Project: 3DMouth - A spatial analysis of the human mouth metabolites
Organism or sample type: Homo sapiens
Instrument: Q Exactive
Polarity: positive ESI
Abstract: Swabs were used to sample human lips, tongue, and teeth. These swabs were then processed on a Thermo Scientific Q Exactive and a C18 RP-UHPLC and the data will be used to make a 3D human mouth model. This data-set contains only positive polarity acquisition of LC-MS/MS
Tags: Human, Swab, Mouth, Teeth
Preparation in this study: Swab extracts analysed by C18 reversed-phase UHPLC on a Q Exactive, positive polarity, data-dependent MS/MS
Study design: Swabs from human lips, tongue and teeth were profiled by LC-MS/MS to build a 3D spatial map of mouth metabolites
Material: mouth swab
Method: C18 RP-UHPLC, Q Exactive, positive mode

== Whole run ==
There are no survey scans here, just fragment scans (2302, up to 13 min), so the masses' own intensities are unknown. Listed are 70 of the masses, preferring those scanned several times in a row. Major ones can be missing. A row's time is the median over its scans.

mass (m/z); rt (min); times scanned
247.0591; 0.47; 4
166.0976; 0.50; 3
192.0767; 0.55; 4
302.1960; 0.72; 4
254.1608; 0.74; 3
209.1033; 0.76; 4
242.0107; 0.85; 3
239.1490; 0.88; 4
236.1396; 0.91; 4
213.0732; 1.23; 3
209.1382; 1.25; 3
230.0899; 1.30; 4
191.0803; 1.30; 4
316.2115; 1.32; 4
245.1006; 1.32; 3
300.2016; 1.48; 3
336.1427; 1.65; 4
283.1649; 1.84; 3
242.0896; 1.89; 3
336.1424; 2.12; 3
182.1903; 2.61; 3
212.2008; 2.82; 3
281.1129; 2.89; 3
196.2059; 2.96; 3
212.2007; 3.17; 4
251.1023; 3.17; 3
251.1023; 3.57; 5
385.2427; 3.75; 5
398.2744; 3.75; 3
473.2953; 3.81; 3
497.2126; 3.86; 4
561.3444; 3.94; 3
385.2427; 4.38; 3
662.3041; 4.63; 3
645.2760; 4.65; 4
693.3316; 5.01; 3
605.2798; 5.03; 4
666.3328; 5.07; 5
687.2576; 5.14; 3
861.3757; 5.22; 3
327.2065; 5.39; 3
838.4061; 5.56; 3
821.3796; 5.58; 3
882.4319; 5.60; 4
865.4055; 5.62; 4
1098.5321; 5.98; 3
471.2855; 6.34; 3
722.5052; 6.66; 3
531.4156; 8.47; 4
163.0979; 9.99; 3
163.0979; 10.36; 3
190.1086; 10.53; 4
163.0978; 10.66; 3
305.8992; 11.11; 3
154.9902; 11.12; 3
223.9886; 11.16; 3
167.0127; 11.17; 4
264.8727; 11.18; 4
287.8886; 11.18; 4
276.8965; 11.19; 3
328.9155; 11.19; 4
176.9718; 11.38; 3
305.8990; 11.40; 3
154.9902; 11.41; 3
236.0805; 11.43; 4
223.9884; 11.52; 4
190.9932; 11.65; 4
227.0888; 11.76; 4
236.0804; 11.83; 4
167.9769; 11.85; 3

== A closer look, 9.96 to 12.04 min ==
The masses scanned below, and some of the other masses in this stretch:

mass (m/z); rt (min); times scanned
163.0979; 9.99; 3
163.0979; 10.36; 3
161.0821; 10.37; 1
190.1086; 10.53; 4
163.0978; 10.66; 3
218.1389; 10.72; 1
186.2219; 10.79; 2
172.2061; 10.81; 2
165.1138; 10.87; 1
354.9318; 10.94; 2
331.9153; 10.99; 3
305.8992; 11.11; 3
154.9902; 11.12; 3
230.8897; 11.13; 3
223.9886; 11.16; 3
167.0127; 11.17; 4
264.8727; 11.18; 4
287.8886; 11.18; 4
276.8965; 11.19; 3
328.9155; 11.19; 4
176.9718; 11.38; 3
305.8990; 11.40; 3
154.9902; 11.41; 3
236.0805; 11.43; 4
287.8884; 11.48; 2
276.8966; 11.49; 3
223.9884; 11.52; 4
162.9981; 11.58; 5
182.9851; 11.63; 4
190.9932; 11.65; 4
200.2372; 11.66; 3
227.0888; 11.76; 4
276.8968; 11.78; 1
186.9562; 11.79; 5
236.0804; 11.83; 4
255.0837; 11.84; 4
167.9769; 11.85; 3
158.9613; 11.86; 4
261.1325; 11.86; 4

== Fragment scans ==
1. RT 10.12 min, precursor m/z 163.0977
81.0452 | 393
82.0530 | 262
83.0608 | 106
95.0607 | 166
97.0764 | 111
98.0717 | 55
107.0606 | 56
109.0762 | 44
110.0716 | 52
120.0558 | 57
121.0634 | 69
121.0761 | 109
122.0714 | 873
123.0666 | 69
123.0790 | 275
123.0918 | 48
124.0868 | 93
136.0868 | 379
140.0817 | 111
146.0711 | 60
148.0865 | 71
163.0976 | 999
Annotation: Ion formula C8H11N4+; adduct and structure open. Estimated probability 1.00.
Peaks:
- m/z 81.0452 C4H5N2+ loss of C4H6N2
- m/z 83.0608 C4H7N2+ loss of C4H4N2
- m/z 95.0607 C5H7N2+ loss of C3H4N2
- m/z 97.0764 C5H9N2+ loss of C3H2N2
- m/z 98.0717 C4H8N3+ loss of C4H3N
- m/z 107.0606 C6H7N2+ loss of C2H4N2
- m/z 109.0762 C6H9N2+ loss of C2H2N2
- m/z 110.0716 C5H8N3+ loss of C3H3N
- m/z 120.0558 C6H6N3+ loss of C2H5N
- m/z 121.0761 C7H9N2+ loss of CH2N2
- m/z 122.0714 C6H8N3+ loss of C2H3N
- m/z 123.0666 C5H7N4+ loss of C3H4
- m/z 123.0918 C7H11N2+ loss of CN2
- m/z 124.0868 C6H10N3+ loss of C2HN
- m/z 136.0868 C7H10N3+ loss of HCN
- m/z 146.0711 C8H8N3+ loss of NH3
- m/z 163.0976 precursor

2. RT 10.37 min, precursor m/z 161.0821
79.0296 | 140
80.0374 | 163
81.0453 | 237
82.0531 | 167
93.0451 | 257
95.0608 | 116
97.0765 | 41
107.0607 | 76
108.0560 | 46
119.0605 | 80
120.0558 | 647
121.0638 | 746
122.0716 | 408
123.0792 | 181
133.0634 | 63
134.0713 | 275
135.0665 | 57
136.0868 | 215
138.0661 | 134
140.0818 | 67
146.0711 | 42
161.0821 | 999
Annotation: Ion formula C8H9N4+; adduct and structure open. Estimated probability 1.00.
Peaks:
- m/z 79.0296 C4H3N2+ loss of C4H6N2
- m/z 81.0453 C4H5N2+ loss of C4H4N2
- m/z 93.0451 C5H5N2+ loss of C3H4N2
- m/z 95.0608 C5H7N2+ loss of C3H2N2
- m/z 107.0607 C6H7N2+ loss of C2H2N2
- m/z 108.0560 C5H6N3+ loss of C3H3N
- m/z 119.0605 C7H7N2+ loss of CH2N2
- m/z 120.0558 C6H6N3+ loss of C2H3N
- m/z 122.0716 C6H8N3+ loss of C2HN
- m/z 134.0713 C7H8N3+ loss of HCN
- m/z 135.0665 C6H7N4+ loss of C2H2
- m/z 161.0821 precursor

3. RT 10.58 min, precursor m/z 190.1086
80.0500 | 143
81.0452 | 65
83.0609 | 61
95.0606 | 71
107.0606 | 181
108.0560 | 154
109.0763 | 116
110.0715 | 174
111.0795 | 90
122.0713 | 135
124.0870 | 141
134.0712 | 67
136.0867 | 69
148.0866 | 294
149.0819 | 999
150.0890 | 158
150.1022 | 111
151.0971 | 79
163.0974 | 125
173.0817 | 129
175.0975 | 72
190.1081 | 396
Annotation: Ion formula C9H12N5+; adduct and structure open. Estimated probability 0.97.
Peaks:
- m/z 80.0500 C5H6N+
- m/z 81.0452 C4H5N2+
- m/z 83.0609 C4H7N2+
- m/z 95.0606 C5H7N2+ loss of C4H5N3
- m/z 107.0606 C6H7N2+ loss of C3H5N3
- m/z 108.0560 C5H6N3+ loss of C4H6N2
- m/z 109.0763 C6H9N2+ loss of C3H3N3
- m/z 110.0715 C5H8N3+ loss of C4H4N2
- m/z 122.0713 C6H8N3+ loss of C3H4N2
- m/z 124.0870 C6H10N3+ loss of C3H2N2
- m/z 134.0712 C7H8N3+ loss of C2H4N2
- m/z 136.0867 C7H10N3+ loss of C2H2N2
- m/z 148.0866 C8H10N3+ loss of CH2N2
- m/z 149.0819 C7H9N4+ loss of C2H3N
- m/z 150.1022 C8H12N3+ loss of CN2
- m/z 151.0971 C7H11N4+ loss of C2HN
- m/z 163.0974 C8H11N4+ loss of HCN
- m/z 190.1081 precursor

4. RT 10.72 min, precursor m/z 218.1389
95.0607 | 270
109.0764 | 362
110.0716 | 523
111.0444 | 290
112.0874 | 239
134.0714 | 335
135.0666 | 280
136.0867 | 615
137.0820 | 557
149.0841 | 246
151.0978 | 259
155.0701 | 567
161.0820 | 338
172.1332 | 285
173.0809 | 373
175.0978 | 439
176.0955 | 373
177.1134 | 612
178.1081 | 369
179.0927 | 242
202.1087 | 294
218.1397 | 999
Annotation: Best ion formula, uncertain: C10H20NO4+. Estimated probability 0.81.
Peaks:
- m/z 111.0444 C6H7O2+
- m/z 135.0666 C5H11O4+ loss of C5H9N
- m/z 137.0820 C5H13O4+ loss of C5H7N
- m/z 151.0978 C6H15O4+ loss of C4H5N
- m/z 161.0820 C7H13O4+ loss of C3H7N
- m/z 172.1332 C9H18NO2+ loss of CH2O2
- m/z 175.0978 C8H15O4+ loss of C2H5N
- m/z 177.1134 C8H17O4+ loss of C2H3N
- m/z 178.1081 C7H16NO4+ loss of C3H4
- m/z 202.1087 C9H16NO4+ loss of CH4
- m/z 218.1397 precursor

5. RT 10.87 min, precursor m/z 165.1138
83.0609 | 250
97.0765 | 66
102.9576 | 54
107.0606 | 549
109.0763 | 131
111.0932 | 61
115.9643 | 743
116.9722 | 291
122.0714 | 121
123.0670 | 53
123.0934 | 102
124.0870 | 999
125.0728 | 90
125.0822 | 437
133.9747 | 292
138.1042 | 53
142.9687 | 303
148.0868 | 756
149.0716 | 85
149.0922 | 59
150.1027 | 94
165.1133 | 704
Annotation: Ion formula C8H13N4+; adduct and structure open. Estimated probability 1.00.
Peaks:
- m/z 83.0609 C4H7N2+ loss of C4H6N2
- m/z 97.0765 C5H9N2+ loss of C3H4N2
- m/z 107.0606 C6H7N2+ loss of C2H6N2
- m/z 109.0763 C6H9N2+ loss of C2H4N2
- m/z 111.0932 C6H11N2+ loss of C2H2N2
- m/z 122.0714 C6H8N3+ loss of C2H5N
- m/z 123.0670 C5H7N4+ loss of C3H6
- m/z 123.0934 C7H11N2+ loss of CH2N2
- m/z 124.0870 C6H10N3+ loss of C2H3N
- m/z 125.0822 C5H9N4+ loss of C3H4
- m/z 138.1042 C7H12N3+ loss of HCN
- m/z 148.0868 C8H10N3+ loss of NH3
- m/z 165.1133 precursor

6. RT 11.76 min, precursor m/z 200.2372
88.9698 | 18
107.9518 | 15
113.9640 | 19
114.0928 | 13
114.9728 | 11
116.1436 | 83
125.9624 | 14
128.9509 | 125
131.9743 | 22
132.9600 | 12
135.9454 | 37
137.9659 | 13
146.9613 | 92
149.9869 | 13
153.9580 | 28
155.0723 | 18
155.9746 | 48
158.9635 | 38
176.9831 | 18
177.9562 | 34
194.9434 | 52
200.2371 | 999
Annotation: Reads as inorganic or metal-containing ion. This scan alone may not settle the call. Estimated probability 0.77.

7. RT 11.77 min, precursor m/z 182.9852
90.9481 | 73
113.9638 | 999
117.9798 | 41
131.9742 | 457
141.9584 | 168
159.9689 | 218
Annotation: Reads as inorganic or metal-containing ion. Estimated probability 0.80.

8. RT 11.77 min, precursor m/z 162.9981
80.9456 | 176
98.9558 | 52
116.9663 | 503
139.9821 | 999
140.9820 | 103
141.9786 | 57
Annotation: Reads as inorganic or metal-containing ion. Estimated probability 0.80.

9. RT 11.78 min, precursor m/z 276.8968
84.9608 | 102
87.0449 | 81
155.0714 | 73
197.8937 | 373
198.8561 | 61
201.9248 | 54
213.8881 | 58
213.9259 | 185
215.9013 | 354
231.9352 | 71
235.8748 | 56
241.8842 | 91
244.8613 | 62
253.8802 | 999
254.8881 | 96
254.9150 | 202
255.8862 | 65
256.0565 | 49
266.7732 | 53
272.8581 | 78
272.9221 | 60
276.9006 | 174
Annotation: Reads as inorganic or metal-containing ion. Estimated probability 0.80.

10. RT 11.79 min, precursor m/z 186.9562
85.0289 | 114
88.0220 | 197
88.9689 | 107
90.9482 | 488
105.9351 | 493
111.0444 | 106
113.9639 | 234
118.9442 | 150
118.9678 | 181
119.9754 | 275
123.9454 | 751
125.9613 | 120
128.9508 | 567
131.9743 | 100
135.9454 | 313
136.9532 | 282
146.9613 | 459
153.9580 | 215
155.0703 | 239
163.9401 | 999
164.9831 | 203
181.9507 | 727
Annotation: Reads as inorganic or metal-containing ion. Estimated probability 0.80.

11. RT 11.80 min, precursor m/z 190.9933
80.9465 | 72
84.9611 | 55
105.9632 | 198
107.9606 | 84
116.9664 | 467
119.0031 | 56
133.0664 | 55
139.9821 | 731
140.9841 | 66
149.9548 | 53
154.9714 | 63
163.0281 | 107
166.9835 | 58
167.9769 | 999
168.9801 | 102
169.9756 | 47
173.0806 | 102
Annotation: Reads as inorganic or metal-containing ion. Estimated probability 0.80.

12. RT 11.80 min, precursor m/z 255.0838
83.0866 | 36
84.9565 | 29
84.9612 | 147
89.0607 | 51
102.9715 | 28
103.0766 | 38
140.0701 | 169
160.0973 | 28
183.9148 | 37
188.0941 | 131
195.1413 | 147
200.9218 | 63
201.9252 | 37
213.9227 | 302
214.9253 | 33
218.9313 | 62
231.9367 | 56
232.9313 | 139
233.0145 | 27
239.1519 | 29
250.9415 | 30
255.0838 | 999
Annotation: Reads as inorganic or metal-containing ion. This scan alone may not settle the call. Estimated probability 0.75.

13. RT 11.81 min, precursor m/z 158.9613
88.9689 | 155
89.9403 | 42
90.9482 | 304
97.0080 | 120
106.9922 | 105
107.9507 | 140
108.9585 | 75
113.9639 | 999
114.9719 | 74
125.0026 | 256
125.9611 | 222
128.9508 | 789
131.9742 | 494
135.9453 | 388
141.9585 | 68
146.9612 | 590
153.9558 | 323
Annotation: Reads as salt cluster ion. Estimated probability 0.80.

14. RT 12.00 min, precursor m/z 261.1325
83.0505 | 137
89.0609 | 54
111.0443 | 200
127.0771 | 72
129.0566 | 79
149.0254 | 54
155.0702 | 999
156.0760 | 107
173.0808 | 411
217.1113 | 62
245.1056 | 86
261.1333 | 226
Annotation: Probably not a sample metabolite as such: magnesium adduct ion, MgC12H19N3O2+. Estimated probability 0.65.

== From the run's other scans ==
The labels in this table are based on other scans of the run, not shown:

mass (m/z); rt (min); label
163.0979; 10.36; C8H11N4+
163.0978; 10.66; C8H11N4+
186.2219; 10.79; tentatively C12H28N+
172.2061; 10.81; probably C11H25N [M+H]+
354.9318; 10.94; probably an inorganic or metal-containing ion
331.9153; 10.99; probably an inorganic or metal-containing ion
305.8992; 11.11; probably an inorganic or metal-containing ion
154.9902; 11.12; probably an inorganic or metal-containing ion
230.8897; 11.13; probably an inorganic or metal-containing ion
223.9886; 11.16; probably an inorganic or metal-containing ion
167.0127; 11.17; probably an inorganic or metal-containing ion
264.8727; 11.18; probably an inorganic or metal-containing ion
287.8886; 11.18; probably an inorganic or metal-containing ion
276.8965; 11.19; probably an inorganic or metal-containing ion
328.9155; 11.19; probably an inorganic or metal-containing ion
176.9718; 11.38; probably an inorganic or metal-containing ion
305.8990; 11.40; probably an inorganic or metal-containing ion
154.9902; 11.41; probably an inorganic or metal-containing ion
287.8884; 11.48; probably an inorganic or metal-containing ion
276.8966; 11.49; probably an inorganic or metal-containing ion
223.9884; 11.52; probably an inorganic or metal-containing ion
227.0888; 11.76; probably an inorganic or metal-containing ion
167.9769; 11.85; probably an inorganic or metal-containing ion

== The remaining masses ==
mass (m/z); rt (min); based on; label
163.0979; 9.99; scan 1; C8H11N4+
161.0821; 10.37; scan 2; C8H9N4+
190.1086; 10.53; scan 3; C9H12N5+
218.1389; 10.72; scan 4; tentatively C10H20NO4+
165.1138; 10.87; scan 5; C8H13N4+
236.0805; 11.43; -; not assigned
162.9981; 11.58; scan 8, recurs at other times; probably an inorganic or metal-containing ion (perhaps background, or a peak's tail)
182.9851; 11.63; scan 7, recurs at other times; probably an inorganic or metal-containing ion (perhaps background, or a peak's tail)
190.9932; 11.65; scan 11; probably an inorganic or metal-containing ion
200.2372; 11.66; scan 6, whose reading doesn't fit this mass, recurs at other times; not assigned (perhaps background, or a peak's tail)
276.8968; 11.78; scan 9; probably an inorganic or metal-containing ion
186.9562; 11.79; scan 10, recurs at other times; probably an inorganic or metal-containing ion (perhaps background, or a peak's tail)
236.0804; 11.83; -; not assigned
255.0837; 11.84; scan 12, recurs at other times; probably an inorganic or metal-containing ion (perhaps background, or a peak's tail)
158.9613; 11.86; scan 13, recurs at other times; probably a salt cluster ion (perhaps background, or a peak's tail)
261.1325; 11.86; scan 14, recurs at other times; probably a magnesium adduct ion (perhaps background, or a peak's tail)